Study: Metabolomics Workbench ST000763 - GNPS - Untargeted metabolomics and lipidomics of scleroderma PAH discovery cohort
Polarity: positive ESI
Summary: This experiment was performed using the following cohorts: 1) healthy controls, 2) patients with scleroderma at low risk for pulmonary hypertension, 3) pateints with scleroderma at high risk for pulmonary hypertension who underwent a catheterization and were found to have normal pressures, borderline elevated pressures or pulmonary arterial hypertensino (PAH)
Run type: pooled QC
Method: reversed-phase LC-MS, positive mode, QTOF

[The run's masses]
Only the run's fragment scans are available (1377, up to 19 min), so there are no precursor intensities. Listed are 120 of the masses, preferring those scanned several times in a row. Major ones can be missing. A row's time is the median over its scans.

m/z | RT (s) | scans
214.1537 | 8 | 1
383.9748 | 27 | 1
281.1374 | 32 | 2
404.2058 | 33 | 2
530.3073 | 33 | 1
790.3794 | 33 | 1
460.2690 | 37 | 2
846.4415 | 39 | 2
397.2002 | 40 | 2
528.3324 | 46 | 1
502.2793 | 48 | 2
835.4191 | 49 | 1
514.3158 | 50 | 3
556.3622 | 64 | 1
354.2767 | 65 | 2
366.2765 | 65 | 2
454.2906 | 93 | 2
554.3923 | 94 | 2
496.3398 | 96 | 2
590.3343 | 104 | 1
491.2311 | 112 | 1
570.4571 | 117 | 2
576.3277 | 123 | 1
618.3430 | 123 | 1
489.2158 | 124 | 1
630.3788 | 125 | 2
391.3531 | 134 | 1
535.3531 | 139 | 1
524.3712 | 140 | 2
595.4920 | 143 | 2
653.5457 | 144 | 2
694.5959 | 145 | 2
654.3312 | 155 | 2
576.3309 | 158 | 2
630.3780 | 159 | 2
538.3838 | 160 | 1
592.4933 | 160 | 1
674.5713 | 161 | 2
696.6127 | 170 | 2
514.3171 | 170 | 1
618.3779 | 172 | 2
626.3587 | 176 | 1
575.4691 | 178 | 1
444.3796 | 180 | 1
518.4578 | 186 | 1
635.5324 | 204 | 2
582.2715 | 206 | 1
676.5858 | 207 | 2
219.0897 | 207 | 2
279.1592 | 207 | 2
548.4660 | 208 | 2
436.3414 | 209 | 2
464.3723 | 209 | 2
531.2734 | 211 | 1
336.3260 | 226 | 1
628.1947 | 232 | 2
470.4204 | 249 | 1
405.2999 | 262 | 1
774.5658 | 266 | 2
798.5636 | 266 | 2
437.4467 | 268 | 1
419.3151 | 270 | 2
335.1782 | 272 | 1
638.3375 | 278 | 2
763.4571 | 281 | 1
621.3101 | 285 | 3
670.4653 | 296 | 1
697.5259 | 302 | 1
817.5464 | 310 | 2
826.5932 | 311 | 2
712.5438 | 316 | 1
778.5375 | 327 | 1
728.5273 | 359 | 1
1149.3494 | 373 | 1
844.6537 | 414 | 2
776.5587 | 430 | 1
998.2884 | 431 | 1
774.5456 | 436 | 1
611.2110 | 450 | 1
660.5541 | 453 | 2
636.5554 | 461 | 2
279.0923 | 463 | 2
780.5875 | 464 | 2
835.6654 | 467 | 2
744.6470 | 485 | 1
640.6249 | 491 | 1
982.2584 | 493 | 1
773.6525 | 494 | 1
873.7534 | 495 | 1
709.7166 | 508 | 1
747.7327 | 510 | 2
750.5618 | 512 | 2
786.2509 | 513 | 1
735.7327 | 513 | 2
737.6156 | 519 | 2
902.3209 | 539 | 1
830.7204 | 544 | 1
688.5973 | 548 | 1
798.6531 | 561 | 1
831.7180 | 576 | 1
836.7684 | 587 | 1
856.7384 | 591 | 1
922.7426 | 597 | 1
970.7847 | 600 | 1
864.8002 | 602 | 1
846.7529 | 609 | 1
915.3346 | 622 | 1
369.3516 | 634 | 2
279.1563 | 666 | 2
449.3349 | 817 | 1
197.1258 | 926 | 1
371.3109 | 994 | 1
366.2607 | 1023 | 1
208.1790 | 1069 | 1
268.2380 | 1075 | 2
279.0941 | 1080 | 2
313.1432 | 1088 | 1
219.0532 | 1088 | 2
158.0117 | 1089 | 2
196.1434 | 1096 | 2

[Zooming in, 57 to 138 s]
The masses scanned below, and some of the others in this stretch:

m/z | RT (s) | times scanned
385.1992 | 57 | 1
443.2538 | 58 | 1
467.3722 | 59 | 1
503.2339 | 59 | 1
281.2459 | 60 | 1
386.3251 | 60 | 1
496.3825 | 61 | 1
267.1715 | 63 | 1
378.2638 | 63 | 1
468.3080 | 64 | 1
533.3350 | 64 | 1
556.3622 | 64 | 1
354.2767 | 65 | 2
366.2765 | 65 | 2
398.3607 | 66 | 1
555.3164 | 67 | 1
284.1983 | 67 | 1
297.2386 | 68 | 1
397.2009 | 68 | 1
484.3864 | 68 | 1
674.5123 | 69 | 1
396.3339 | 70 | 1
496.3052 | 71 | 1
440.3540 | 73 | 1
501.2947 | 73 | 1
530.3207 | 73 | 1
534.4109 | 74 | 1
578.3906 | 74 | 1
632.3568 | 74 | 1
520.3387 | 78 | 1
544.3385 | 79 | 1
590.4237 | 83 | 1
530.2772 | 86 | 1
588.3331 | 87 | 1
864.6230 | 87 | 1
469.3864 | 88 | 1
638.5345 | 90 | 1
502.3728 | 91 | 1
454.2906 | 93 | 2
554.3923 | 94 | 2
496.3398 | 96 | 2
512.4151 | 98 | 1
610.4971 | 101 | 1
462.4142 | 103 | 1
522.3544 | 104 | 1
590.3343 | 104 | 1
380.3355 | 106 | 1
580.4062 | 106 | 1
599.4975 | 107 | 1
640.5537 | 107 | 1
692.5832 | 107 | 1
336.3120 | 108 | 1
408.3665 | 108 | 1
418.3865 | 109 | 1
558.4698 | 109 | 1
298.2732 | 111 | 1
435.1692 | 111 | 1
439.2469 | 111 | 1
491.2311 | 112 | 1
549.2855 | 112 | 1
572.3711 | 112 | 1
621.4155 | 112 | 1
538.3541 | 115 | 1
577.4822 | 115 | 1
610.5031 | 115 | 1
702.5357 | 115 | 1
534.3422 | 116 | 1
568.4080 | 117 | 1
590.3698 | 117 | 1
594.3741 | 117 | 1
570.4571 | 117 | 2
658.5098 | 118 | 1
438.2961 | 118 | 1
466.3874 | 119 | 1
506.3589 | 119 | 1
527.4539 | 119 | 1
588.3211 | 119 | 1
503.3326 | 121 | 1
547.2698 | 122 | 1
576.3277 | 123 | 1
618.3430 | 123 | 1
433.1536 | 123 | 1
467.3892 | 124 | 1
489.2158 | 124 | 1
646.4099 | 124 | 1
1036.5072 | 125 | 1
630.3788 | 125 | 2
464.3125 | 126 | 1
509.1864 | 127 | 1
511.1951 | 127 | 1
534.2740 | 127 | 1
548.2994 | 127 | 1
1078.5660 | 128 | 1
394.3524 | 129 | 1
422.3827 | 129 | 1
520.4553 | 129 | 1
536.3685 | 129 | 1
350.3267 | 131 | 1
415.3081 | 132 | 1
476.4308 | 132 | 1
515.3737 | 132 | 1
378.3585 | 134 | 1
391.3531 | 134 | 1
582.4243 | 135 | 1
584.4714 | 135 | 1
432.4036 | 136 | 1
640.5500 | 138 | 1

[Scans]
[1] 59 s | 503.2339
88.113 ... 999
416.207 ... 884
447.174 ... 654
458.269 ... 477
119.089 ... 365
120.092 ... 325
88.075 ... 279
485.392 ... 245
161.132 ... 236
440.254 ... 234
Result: Losses from the precursor: C4H8 to 447.174. Small ions: 161.132 C12H17+, 88.113 C5H14N+, 88.075 C4H10NO+.

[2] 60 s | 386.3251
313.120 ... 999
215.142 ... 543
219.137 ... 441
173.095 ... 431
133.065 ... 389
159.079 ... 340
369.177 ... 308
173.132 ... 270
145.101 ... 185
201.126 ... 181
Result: Small ions: 173.132 C13H17+, 145.101 C11H13+.

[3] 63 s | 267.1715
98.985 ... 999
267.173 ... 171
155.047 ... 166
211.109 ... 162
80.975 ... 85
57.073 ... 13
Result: Ion formula C12H28O4P+; adduct and structure open. (p = 1.00). Class: Organic phosphoric acids and derivatives. May be an in-source fragment.
Peaks: 98.985 = H4O4P+ | 155.047 = C4H12O4P+ | 211.109 = C8H20O4P+ (loss of C4H8) | 267.173 = C12H28O4P+ (precursor)

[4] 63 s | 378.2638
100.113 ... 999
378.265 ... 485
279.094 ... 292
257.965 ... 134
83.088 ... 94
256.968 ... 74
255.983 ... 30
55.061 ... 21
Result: C22H36NO4+; most likely C22H35NO4 as [M+H]+. No structure assigned. (p = 0.94). Class: Benzene and substituted derivatives.
Peaks: 100.113 = C6H14N+ | 378.265 = C22H36NO4+ (precursor)

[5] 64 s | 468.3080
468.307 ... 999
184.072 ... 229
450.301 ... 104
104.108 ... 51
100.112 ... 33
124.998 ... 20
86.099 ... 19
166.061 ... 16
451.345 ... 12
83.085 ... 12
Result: lysophosphatidylcholine; LPC 14:0; C22H46NO7P; [M+H]+. The spectrum gives chain length, not branching or attachment site.
Peaks: 83.085 = C6H11+ | 100.112 = C6H14N+ | 104.108 = C5H14NO+ | 450.301 = C22H45NO6P+ (loss of H2O) | 468.307 = C22H47NO7P+ (precursor)

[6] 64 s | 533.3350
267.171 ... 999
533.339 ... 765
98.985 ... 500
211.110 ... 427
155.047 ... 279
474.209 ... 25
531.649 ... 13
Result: Ion formula C24H55O8P2+; adduct and structure open. (p = 0.93). Class: Organic phosphoric acids and derivatives.
Peaks: 98.985 = H4O4P+ | 155.047 = C4H12O4P+ | 211.110 = C8H20O4P+ | 267.171 = C12H28O4P+ | 533.339 = C24H55O8P2+ (precursor)

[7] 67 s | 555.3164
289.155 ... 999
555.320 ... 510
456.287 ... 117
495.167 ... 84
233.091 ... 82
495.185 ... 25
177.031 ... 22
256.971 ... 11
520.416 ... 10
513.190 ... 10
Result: Ion formula C24H54NaO8P2+; adduct and structure open. (p = 0.94). Class: Organic phosphoric acids and derivatives.
Peaks: 233.091 = C8H19NaO4P+ | 289.155 = C12H27NaO4P+ | 555.320 = C24H54NaO8P2+ (precursor)

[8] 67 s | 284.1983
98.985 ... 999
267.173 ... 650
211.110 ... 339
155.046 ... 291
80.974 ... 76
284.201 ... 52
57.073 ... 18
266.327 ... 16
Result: Tributyl phosphate, CCCCOP(=O)(OCCCC)OCCCC; C12H27O4P, [M+NH4]+. No standard was run. (p = 0.96). Class: Organic phosphoric acids and derivatives.
Peaks: 80.974 = H2O3P+ | 98.985 = H4O4P+ | 155.046 = C4H12O4P+ | 211.110 = C8H20O4P+ (*OP(=O)(OCCCC)OCCCC) | 267.173 = C12H28O4P+ (loss of NH3) | 284.201 = C12H31NO4P+ (precursor)
Candidates for C12H27O4P [M+NH4]+, with the chance of each: Tributyl phosphate, CCCCOP(=O)(OCCCC)OCCCC 0.96 | other 0.04

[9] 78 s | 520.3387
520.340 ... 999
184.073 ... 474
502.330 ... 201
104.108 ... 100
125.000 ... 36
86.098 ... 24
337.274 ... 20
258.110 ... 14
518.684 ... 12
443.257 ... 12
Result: Lipid: LPC 18:2 (C26H50NO7P, [M+H]+). The chain is known only by its carbons and double bonds.
Peaks: 86.098 = C5H12N+ | 104.108 = C5H14NO+ | 125.000 = C2H6O4P+ | 184.073 = C5H15NO4P+ | 337.274 = C21H37O3+ | 502.330 = C26H49NO6P+ (loss of H2O) | 520.340 = C26H51NO7P+ (precursor)

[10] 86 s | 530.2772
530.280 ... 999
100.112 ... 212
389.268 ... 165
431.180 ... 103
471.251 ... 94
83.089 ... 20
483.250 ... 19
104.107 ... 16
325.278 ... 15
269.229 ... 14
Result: Small ions: 104.107 C5H14NO+, 100.112 C6H14N+.

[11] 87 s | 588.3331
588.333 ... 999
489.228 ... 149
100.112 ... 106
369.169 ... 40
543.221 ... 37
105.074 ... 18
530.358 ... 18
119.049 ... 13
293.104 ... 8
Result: Small ions: 100.112 C6H14N+. Ranked ion formulas (unconfirmed): C37H50NOS2+, score 0.14.

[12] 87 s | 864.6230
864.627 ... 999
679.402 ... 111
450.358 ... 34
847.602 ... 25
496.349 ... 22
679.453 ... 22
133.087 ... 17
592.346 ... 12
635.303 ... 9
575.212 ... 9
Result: Losses from the precursor: NH3 to 847.602. Small ions: 133.087 C6H13O3+.

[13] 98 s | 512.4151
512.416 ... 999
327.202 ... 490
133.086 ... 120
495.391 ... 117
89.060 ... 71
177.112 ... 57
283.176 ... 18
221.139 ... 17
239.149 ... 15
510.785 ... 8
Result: C26H58NO8+; most likely C26H54O8 as [M+NH4]+. No structure assigned. (p = 0.97). Class: Organooxygen compounds.
Peaks: 89.060 = C4H9O2+ | 133.086 = C6H13O3+ | 177.112 = C8H17O4+ | 327.202 = C14H31O8+ | 495.391 = C26H55O8+ (loss of NH3) | 512.416 = C26H58NO8+ (precursor)
Candidates for C26H54O8 [M+NH4]+, with the chance of each: Dodecylheptaglycol, CCCCCCCCCCCCOCCOCCOCCOCCOCCOCCOCCO 0.18 | CCCCCCCCCCC(C)OCCOCCOCCOCCOCCOCCOCCO (in silico) 0.07 | CCCCCCCC(CCCC)OCCOCCOCCOCCOCCOCCOCCO 0.06 | other 0.69

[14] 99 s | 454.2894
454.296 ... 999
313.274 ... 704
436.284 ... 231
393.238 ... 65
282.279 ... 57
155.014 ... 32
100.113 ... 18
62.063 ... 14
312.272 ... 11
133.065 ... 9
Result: A weak lead: LPE 16:0, C21H44NO7P, [M+H]+. (p = 0.60).
Peaks: 282.279 = C18H36NO+ | 313.274 = C19H37O3+ | 436.284 = C21H43NO6P+ (loss of H2O) | 454.296 = C21H45NO7P+ (precursor)

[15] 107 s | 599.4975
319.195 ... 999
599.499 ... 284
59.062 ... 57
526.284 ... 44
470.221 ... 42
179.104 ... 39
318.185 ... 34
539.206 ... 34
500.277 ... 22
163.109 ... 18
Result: Best ion formula, uncertain: C34H67N2O6+. This ion alone may not settle the call.

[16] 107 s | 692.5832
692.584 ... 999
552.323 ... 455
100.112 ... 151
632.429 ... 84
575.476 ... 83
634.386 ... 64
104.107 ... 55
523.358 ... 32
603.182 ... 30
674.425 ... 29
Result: Small ions: 104.107 C5H14NO+, 100.112 C6H14N+.

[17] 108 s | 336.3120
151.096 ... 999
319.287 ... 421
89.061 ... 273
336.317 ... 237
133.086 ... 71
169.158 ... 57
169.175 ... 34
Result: Best ion formula, uncertain: C18H42NO4+. A better scan would help confirm this.

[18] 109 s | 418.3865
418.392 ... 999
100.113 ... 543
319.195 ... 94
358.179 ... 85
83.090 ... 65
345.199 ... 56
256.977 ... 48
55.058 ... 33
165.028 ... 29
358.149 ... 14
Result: Small ions: 100.113 C6H14N+. Ranked ion formulas (unconfirmed): C24H52NO4+, score 0.11.

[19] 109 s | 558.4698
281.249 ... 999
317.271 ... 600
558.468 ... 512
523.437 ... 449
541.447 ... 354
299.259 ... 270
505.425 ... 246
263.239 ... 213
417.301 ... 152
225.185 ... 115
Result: Losses from the precursor: NH3 to 541.447. Ranked ion formulas (unconfirmed): C32H64NO6+, score 0.37.

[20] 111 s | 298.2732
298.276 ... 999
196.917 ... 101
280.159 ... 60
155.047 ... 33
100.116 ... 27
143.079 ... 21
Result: Ion formula C18H36NO2+; adduct and structure open.

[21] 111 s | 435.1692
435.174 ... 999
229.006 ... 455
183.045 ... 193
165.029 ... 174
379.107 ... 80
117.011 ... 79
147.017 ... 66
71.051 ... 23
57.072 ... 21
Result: Losses from the precursor: C4H8 to 379.107. Ranked ion formulas (unconfirmed): C20H27N4O5S+, score 0.31.

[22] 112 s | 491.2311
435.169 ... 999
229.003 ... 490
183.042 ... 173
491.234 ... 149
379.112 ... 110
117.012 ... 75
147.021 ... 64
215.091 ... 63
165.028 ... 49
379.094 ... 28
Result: Best ion formula, uncertain: C23H41O7P2+. (p = 0.59). Class: Benzene and substituted derivatives.
Peaks: 147.021 = C5H8O3P+ | 229.003 = C5H11O6P2+ | 435.169 = C19H33O7P2+ (loss of C4H8) | 491.234 = C23H41O7P2+ (precursor)

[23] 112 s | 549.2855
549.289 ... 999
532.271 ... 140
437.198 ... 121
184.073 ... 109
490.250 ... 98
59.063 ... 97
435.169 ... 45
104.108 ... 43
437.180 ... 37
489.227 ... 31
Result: Small ions: 104.108 C5H14NO+.

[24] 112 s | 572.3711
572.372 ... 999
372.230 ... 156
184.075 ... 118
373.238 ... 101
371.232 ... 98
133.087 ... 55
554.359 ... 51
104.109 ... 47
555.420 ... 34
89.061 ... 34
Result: C30H55NO7P+; most likely C30H54NO7P as [M+H]+. No structure assigned. (p = 0.79). Class: Glycerophospholipids.
Peaks: 184.075 = C5H15NO4P+ | 372.230 = C19H35NO4P+ | 554.359 = C30H53NO6P+ (loss of H2O) | 572.372 = C30H55NO7P+ (precursor)

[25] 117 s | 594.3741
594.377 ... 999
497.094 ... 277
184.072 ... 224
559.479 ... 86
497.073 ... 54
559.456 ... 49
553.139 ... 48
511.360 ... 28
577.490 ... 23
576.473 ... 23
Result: Best ion formula, uncertain: C29H57NO9P+. A better scan would help confirm this.

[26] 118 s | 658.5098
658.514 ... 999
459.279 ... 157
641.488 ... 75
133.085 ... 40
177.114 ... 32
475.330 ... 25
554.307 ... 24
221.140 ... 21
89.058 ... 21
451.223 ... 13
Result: Best ion formula, uncertain: C33H72NO11+. This spectrum alone may not be enough to confirm it. (p = 0.61).
Peaks: 177.114 = C11H15NO+• | 459.279 = C20H43O11+ | 641.488 = C33H69O11+ (loss of NH3) | 658.514 = C33H72NO11+ (precursor)

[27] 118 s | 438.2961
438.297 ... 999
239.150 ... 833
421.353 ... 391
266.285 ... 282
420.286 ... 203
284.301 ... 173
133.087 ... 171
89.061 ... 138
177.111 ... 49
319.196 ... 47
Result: Ion formula C21H45NO6P+; adduct and structure open. A better scan would help confirm this.

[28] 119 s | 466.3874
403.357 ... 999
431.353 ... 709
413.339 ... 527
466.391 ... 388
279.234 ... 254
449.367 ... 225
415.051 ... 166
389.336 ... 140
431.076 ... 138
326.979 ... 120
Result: Best ion formula, uncertain: C28H52NO4+. A better scan would help confirm this. (p = 0.73).
Peaks: 403.357 = C27H47O2+ (loss of CH5NO2) | 431.353 = C28H47O3+ (loss of H2O + NH3) | 466.391 = C28H52NO4+ (precursor)
Candidates for C28H48O4 [M+NH4]+, with the chance of each: CC(C)CCCC(C)C1CCC2C(CC(=O)O)C(C3(C)CCC(O)CC3=O)CCC2(C)C1 0.13 | other 0.87

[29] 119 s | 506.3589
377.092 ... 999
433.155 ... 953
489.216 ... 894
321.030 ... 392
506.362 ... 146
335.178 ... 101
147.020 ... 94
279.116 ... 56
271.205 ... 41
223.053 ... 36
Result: Best ion formula, uncertain: C26H53NO6P+. Some main peaks are unassigned, so the spectrum may be mixed.

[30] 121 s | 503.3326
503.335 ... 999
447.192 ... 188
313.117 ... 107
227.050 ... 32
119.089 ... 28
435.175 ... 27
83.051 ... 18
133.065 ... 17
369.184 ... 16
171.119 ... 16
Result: Best ion formula, uncertain: C25H52KO7+. This ion alone may not settle the call.

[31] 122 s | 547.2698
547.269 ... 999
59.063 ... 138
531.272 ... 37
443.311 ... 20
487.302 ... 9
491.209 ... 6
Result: Best ion formula, uncertain: C25H45N2O7P2+. This ion alone may not settle the call.

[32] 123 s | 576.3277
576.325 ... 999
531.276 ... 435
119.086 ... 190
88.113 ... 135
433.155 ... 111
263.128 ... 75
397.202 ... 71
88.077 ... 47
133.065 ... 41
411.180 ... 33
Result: Small ions: 119.086 C9H11+, 88.077 C4H10NO+.

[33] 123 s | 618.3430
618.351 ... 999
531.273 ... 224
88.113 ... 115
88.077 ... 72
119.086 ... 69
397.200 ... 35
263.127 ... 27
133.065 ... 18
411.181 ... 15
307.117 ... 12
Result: Small ions: 119.086 C9H11+, 88.113 C5H14N+.

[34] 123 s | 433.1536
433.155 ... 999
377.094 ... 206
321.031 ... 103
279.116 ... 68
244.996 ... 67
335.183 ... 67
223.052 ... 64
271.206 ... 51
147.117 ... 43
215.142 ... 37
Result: Best ion formula, uncertain: C24H27NaO4P+. This ion alone may not settle the call. (p = 0.72).
Peaks: 147.117 = C11H15+ | 215.142 = C13H20NaO+ | 321.031 = C16H11NaO4P+ | 377.094 = C20H19NaO4P+ (loss of C4H8) | 433.155 = C24H27NaO4P+ (precursor)

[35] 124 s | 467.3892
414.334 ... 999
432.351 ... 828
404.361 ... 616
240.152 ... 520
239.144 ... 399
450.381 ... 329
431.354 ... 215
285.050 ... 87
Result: Best ion formula, uncertain: C28H52NO4+. The selected precursor is its M+1 isotope peak.

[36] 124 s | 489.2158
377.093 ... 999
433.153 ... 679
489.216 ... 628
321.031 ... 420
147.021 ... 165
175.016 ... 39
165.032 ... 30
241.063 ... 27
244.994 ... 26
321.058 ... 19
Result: Best ion formula, uncertain: C23H39O7P2+. This ion alone may not settle the call. (p = 0.71).
Peaks: 147.021 = C5H8O3P+ | 377.093 = C15H23O7P2+ | 433.153 = C19H31O7P2+ (loss of C4H8) | 489.216 = C23H39O7P2+ (precursor)

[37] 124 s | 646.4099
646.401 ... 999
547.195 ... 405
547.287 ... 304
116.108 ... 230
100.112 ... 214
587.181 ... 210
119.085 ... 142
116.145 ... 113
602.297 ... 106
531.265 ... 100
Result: Small ions: 119.085 C9H11+, 116.108 C6H14NO+, 100.112 C6H14N+.

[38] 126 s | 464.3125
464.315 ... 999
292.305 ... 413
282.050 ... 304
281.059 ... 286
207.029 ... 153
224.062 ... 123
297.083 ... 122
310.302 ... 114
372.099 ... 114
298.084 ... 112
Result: Ion formula C23H47NO6P+; adduct and structure open. A better scan would help confirm this.

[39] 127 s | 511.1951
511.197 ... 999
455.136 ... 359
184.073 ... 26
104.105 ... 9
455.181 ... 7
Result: Best ion formula, uncertain: C23H38NaO7P2+. This ion alone may not settle the call. (p = 0.61).
Peaks: 455.136 = C19H30NaO7P2+ (loss of C4H8) | 511.197 = C23H38NaO7P2+ (precursor)

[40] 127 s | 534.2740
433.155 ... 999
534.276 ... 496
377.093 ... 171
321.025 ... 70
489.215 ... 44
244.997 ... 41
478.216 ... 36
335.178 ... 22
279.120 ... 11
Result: No confident match or formula.

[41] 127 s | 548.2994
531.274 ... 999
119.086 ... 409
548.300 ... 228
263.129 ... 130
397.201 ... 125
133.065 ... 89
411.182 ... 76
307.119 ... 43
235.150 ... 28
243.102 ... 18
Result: C33H42NO6+; most likely C33H38O6 as [M+NH4]+. No structure assigned. (p = 0.90).
Peaks: 119.086 = C9H11+ | 133.065 = C9H9O+ | 263.129 = C15H19O4+ | 307.119 = C16H19O6+ | 397.201 = C24H29O5+ | 411.182 = C24H27O6+ | 531.274 = C33H39O6+ (loss of NH3) | 548.300 = C33H42NO6+ (precursor)

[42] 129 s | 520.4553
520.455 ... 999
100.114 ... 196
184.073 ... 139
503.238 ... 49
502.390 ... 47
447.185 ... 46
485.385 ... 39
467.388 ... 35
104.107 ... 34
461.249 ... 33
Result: Small ions: 104.107 C5H14NO+.

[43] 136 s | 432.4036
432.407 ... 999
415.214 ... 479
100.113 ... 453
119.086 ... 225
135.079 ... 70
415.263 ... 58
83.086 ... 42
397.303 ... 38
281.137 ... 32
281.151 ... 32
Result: Best ion formula, uncertain: C25H54NO4+. (p = 0.58).
Peaks: 83.086 = C6H11+ | 100.113 = C6H14N+ | 119.086 = C9H11+ | 432.407 = C25H54NO4+ (precursor)

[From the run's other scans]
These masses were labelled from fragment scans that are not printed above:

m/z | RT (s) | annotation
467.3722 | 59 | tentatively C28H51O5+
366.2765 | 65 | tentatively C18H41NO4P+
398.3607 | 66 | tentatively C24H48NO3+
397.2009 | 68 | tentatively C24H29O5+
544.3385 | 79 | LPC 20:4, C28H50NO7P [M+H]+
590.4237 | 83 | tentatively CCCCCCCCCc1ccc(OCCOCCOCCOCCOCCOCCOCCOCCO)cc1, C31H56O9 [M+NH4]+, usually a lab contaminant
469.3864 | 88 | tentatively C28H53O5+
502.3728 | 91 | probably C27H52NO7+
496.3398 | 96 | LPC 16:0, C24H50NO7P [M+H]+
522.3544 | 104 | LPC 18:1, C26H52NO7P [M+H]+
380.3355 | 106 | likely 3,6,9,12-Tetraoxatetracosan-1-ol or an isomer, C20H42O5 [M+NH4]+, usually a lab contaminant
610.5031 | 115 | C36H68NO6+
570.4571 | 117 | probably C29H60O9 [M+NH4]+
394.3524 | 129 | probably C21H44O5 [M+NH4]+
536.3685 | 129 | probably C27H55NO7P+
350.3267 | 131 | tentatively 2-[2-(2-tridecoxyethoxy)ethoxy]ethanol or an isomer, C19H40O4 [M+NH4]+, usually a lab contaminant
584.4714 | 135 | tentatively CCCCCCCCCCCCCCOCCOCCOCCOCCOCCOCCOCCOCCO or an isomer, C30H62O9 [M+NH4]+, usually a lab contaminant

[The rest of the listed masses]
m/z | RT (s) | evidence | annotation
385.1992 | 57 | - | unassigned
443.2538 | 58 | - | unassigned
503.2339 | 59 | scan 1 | unassigned
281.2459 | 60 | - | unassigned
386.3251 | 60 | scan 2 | unassigned
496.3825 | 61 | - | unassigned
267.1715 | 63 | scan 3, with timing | probably [M+H]+ of the molecule that gives 284.1983 (Tributyl phosphate), usually a lab contaminant
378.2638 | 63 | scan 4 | probably C22H35NO4 [M+H]+
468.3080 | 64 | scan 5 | LPC 14:0, C22H46NO7P [M+H]+
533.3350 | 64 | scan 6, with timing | probably [2M+H]+ of the molecule that gives 284.1983 (Tributyl phosphate), usually a lab contaminant
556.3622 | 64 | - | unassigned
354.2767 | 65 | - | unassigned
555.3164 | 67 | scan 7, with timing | probably [2M+Na]+ of the molecule that gives 284.1983 (Tributyl phosphate), usually a lab contaminant
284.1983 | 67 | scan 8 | Tributyl phosphate, C12H27O4P [M+NH4]+, usually a lab contaminant
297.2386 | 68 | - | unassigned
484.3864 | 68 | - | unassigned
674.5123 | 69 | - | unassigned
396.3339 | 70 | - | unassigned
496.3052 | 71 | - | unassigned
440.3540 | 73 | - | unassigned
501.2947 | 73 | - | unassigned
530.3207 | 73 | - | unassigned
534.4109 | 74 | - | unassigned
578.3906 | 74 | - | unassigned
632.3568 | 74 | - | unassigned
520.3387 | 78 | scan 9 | LPC 18:2, C26H50NO7P [M+H]+
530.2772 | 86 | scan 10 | unassigned
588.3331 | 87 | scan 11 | unassigned
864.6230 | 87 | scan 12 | unassigned
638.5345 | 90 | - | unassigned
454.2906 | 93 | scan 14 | tentatively LPE 16:0, C21H44NO7P [M+H]+
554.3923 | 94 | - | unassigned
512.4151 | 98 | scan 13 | probably C26H54O8 [M+NH4]+, in a PEG-type series, so probably a contaminant
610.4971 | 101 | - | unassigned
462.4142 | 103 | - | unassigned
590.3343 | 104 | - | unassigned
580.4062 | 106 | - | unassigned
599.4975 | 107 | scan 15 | tentatively C34H67N2O6+
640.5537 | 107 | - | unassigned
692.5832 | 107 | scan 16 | unassigned
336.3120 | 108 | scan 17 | tentatively C18H42NO4+
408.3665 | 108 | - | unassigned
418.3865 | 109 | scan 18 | unassigned
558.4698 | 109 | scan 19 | unassigned
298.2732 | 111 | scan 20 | probably C18H36NO2+
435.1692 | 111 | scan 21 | unassigned
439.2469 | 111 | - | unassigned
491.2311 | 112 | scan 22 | tentatively C23H41O7P2+
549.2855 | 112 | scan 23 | unassigned
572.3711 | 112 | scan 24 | probably C30H54NO7P [M+H]+
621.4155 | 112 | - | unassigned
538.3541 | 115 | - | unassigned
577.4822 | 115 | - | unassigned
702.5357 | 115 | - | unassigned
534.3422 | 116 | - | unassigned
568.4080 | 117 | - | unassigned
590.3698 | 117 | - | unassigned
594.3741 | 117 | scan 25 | tentatively C29H57NO9P+
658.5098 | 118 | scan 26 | tentatively C33H72NO11+
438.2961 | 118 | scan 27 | probably C21H45NO6P+
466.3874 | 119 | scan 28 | tentatively C28H52NO4+
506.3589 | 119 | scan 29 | tentatively C26H53NO6P+ (the spectrum may be mixed)
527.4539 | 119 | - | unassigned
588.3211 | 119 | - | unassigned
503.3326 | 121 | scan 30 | tentatively C25H52KO7+
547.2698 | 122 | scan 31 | tentatively C25H45N2O7P2+
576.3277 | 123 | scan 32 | unassigned
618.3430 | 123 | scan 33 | unassigned
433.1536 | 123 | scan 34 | tentatively C24H27NaO4P+
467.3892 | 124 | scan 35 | perhaps an isotope peak of C28H52NO4+
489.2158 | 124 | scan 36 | tentatively C23H39O7P2+
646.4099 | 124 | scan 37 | unassigned
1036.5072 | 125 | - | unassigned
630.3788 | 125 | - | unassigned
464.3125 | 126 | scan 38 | probably C23H47NO6P+
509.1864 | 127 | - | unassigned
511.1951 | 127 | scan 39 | tentatively C23H38NaO7P2+
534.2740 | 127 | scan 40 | unassigned
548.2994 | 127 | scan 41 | probably C33H38O6 [M+NH4]+
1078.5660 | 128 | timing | probably [2M+NH4]+ of the molecule that gives 548.2994 (C33H38O6)
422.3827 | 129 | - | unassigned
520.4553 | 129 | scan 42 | unassigned
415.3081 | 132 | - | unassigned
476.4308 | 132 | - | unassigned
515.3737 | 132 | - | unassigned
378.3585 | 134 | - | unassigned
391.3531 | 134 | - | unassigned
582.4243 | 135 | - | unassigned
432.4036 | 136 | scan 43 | tentatively C25H54NO4+
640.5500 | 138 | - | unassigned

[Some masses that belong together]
- At 67 s, 4 masses probably come from one molecule, Tributyl phosphate (C12H27O4P), usually a lab contaminant: 284.1983 [M+NH4]+, 267.1715 [M+H]+, 533.3350 [2M+H]+ and 555.3164 [2M+Na]+.
- At 127 s, 2 masses probably come from one molecule, C33H38O6: 548.2994 [M+NH4]+ and 1078.5660 [2M+NH4]+.